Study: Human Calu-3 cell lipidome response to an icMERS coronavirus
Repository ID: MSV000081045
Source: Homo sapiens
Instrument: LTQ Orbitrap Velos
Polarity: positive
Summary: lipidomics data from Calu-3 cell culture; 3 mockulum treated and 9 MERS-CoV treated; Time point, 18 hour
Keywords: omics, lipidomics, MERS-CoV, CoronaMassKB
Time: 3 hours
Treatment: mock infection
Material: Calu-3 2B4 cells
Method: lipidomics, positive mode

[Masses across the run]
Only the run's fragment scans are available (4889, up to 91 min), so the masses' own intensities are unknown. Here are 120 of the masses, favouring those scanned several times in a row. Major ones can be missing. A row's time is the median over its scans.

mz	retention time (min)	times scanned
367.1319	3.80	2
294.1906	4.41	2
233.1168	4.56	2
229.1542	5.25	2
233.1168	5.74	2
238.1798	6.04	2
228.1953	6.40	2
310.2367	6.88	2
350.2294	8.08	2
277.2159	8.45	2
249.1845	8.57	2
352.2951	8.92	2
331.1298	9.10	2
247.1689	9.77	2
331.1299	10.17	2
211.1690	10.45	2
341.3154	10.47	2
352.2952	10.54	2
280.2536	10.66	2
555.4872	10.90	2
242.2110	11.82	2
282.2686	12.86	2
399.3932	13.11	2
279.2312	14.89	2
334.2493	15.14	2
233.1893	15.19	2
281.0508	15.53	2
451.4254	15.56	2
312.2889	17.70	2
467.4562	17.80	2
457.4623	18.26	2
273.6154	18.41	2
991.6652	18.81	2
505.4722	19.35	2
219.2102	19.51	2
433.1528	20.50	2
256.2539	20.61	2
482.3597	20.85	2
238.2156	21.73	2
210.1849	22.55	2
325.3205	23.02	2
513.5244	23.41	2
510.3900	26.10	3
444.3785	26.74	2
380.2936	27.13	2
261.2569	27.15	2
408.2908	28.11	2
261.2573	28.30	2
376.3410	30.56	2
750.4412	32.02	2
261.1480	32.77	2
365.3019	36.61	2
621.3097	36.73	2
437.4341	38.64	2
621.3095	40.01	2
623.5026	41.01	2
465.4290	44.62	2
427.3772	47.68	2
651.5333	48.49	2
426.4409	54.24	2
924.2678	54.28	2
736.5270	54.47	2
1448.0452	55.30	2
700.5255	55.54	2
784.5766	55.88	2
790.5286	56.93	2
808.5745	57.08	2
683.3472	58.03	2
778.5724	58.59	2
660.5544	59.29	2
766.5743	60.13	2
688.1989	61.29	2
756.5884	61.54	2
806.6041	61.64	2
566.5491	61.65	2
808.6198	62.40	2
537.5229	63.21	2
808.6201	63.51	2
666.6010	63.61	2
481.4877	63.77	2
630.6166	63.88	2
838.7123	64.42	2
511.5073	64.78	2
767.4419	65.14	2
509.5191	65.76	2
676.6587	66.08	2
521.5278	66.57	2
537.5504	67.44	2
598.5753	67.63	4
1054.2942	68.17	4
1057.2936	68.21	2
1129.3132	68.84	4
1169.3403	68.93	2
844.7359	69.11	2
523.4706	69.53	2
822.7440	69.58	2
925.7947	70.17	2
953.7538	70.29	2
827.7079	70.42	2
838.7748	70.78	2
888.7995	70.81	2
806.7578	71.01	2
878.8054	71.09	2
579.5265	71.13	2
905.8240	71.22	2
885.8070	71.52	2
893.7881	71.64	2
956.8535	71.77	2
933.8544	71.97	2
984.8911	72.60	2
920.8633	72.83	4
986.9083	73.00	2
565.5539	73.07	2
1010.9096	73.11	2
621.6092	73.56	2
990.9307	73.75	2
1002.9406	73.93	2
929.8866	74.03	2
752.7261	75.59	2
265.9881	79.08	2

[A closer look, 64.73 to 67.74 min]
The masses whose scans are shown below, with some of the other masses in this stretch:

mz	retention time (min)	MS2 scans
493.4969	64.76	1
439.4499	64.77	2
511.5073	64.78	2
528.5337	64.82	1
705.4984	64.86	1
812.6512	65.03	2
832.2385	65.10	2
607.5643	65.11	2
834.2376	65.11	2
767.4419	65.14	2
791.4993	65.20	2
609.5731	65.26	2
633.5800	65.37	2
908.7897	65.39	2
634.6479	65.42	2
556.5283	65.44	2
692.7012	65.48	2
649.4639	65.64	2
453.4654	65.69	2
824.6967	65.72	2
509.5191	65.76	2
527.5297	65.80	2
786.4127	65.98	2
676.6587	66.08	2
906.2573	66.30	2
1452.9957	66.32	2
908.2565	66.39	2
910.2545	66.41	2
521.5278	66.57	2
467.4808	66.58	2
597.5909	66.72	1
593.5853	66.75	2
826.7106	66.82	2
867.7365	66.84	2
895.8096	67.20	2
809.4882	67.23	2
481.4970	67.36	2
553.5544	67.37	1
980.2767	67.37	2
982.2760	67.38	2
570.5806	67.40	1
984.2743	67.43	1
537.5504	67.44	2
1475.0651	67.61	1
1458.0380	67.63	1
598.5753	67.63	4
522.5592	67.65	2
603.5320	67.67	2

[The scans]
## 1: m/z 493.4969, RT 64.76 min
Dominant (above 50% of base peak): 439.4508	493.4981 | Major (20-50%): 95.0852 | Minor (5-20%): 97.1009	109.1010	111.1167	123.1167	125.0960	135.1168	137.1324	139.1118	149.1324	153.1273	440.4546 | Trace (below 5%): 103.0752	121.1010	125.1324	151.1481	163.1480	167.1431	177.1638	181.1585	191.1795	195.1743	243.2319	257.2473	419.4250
Tentative composition C33H65O2+. This scan alone may not settle the call.
Annotated peaks: 493.4981: C33H65O2+ precursor; 439.4508: C29H59O2+; 419.4250: C29H55O+; 257.2473: C16H33O2+; 243.2319: C15H31O2+; 195.1743: C13H23O+; 191.1795: C14H23+; 181.1585: C12H21O+; 177.1638: C13H21+; 167.1431: C11H19O+; 163.1480: C12H19+; 153.1273: C10H17O+; 151.1481: C11H19+; 149.1324: C11H17+; 139.1118: C9H15O+; 137.1324: C10H17+; 135.1168: C10H15+; 125.1324: C9H17+; 125.0960: C8H13O+; 123.1167: C9H15+; 121.1010: C9H13+; 111.1167: C8H15+; 109.1010: C8H13+; 103.0752: C5H11O2+; 97.1009: C7H13+; 95.0852: C7H11+

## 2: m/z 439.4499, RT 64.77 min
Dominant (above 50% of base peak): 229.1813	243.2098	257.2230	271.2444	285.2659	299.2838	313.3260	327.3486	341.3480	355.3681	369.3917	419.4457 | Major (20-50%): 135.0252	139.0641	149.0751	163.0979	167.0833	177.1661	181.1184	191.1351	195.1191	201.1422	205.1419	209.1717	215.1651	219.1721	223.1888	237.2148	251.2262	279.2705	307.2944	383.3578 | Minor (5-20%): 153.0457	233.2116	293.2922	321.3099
The ion is C29H59O2+. This scan alone may not settle the call. Some main peaks are unassigned, so the spectrum may be mixed.

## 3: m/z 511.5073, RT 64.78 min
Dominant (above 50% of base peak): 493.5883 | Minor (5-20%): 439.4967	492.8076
Likely inorganic or metal-containing ion.

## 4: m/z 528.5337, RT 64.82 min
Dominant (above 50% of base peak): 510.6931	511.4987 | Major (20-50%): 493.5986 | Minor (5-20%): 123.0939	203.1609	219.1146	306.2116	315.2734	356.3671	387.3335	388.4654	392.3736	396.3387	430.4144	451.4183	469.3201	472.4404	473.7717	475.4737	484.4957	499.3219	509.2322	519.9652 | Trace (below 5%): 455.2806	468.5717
Tentative composition C33H70NO3+. This scan alone may not settle the call. Some main peaks are unassigned, so the spectrum may be mixed.

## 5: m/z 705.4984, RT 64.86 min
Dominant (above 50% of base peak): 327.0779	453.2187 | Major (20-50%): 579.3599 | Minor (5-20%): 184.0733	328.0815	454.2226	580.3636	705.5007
Tentative composition C45H70O4P+.
Ranked candidates for C45H69O4P [M+H]+: tris(2-nonylphenyl) phosphate, CCCCCCCCCc1ccccc1OP(=O)(Oc1ccccc1CCCCCCCCC)Oc1ccccc1CCCCCCCCC, p=0.09; tris[2-(7-methyloctyl)phenyl] phosphate, CC(C)CCCCCCc1ccccc1OP(=O)(Oc1ccccc1CCCCCCC(C)C)Oc1ccccc1CCCCCCC(C)C, p=0.07; tris(4-nonylphenyl) phosphate, CCCCCCCCCc1ccc(OP(=O)(Oc2ccc(CCCCCCCCC)cc2)Oc2ccc(CCCCCCCCC)cc2)cc1, p=0.07; CCCCCCC(C)(C)c1ccc(OP(=O)(Oc2ccc(C(C)(C)CCCCCC)cc2)Oc2ccc(C(C)(C)CCCCCC)cc2)cc1 (in silico), p=0.04; none of these, p=0.73
Annotated peaks: 705.5007: C45H70O4P+ precursor; 579.3599: C36H52O4P+; 453.2187: C27H34O4P+; 327.0779: C18H16O4P+

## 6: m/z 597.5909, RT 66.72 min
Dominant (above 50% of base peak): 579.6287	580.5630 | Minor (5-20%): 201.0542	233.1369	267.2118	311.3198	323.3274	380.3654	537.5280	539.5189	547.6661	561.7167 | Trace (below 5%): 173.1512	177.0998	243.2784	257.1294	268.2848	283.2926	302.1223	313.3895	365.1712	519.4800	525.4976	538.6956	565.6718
Tentative composition C37H77N2O3+.

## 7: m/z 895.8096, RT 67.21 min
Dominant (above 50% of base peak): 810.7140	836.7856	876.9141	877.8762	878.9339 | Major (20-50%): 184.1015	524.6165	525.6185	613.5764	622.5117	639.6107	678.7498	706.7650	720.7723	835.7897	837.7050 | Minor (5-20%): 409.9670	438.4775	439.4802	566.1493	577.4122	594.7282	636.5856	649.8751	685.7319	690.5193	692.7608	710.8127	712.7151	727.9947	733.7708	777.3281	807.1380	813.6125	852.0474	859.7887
Precursor loses 2 H2O to 859.7887, C2H4O2 to 835.7897.

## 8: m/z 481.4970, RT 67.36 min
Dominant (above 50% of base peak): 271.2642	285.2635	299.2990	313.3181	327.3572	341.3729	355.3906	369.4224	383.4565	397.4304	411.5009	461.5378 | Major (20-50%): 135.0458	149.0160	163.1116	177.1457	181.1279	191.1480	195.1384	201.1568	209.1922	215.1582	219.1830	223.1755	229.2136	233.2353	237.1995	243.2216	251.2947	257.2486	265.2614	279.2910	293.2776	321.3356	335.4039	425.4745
Tentative composition C32H65O2+. This scan alone may not settle the call. Some main peaks are unassigned, so the spectrum may be mixed.

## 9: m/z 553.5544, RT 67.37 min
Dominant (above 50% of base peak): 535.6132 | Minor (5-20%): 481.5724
Likely inorganic or metal-containing ion. This scan alone may not settle the call.

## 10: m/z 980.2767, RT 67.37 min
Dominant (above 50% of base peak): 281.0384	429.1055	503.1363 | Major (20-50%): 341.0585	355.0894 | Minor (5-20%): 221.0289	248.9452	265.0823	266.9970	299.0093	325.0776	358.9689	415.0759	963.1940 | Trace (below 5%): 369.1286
Likely siloxane background ion. This scan alone may not settle the call.

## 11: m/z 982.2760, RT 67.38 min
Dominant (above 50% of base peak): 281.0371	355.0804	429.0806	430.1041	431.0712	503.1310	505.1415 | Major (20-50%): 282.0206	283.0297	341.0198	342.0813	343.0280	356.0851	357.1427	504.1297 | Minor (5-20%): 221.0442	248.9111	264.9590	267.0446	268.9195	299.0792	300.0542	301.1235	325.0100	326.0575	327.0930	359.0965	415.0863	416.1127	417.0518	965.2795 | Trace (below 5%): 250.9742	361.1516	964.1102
Likely siloxane background ion. This scan alone may not settle the call.

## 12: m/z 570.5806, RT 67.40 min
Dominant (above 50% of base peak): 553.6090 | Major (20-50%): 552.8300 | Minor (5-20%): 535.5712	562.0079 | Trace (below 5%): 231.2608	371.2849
Tentative composition C36H76NO3+. This scan alone may not settle the call. Some main peaks are unassigned, so the spectrum may be mixed.

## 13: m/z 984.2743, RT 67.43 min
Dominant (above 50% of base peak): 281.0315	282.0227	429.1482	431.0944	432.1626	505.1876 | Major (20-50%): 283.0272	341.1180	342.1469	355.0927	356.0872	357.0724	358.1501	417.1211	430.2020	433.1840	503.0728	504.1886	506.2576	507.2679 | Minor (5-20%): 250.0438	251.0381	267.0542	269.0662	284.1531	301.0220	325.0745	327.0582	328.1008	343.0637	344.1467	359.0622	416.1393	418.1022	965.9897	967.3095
Likely siloxane background ion. This scan alone may not settle the call.

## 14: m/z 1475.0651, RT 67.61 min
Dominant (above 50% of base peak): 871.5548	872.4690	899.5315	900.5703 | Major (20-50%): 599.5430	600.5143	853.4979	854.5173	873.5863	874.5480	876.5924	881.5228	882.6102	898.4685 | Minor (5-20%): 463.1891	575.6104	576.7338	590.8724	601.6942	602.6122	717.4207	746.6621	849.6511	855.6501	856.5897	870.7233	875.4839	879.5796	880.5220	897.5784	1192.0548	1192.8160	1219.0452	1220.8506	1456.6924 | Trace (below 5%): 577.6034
Tentative composition C81H154NO17P2+. Some main peaks are unassigned, so the spectrum may be mixed.

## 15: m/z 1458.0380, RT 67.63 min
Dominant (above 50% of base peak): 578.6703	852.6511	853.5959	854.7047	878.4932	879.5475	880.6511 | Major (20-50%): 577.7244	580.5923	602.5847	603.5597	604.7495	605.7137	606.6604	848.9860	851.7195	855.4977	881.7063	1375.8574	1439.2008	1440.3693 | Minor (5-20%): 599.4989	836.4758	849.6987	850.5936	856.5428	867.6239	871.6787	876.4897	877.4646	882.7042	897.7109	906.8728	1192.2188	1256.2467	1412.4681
Tentative composition C81H151O17P2+. This ion alone may not settle the call. Some main peaks are unassigned, so the spectrum may be mixed.

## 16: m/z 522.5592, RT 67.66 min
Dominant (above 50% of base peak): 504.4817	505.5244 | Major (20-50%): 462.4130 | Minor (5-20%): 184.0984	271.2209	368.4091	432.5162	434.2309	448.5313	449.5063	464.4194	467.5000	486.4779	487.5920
Tentative composition C35H72NO+. This scan alone may not settle the call.

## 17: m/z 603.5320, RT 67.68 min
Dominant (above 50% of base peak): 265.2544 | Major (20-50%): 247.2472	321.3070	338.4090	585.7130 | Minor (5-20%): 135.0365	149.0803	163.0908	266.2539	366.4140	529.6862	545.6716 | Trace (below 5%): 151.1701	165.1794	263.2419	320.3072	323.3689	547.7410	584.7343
The ion is C39H71O4+. This scan alone may not settle the call.

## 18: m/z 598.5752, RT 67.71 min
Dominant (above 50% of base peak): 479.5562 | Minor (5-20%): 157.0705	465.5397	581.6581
Tentative composition C37H76NO4+.
Annotated peaks: 479.5562: C34H71+; 465.5397: C33H69+

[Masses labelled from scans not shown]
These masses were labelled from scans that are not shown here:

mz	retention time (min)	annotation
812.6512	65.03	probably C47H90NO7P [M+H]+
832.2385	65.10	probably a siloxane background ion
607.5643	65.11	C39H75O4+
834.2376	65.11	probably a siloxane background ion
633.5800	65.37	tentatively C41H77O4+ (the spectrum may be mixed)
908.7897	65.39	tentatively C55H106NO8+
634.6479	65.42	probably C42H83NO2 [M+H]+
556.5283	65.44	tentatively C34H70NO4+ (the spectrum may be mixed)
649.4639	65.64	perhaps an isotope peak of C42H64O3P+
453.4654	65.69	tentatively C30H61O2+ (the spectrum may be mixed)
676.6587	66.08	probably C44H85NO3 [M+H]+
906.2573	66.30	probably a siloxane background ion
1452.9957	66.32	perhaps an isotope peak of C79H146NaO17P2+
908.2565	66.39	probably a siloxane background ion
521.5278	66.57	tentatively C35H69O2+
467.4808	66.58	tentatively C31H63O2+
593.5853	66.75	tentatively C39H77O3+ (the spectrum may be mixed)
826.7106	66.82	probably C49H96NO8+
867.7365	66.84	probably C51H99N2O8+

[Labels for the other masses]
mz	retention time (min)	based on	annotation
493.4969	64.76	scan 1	tentatively C33H65O2+
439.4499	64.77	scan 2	probably C29H59O2+ (the spectrum may be mixed)
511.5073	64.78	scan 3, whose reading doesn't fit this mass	not assigned
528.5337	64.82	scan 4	tentatively C33H70NO3+ (the spectrum may be mixed)
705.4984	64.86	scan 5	tentatively C45H70O4P+
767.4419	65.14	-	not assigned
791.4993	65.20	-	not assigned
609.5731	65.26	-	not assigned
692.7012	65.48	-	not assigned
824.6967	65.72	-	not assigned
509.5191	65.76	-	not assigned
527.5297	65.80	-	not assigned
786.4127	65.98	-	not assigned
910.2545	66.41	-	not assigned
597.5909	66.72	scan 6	tentatively C37H77N2O3+
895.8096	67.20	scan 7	not assigned
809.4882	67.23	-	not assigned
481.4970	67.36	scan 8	tentatively C32H65O2+ (the spectrum may be mixed)
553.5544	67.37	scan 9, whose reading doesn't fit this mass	not assigned
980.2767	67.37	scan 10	probably a siloxane background ion
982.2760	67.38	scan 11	probably a siloxane background ion
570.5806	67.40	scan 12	tentatively C36H76NO3+ (the spectrum may be mixed)
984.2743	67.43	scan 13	probably a siloxane background ion
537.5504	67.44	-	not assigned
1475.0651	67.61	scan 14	tentatively C81H154NO17P2+ (the spectrum may be mixed)
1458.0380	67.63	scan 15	tentatively C81H151O17P2+ (the spectrum may be mixed)
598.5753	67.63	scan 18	tentatively C37H76NO4+
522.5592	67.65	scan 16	tentatively C35H72NO+
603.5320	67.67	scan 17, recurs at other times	probably C39H71O4+ (perhaps background, or a peak's tail)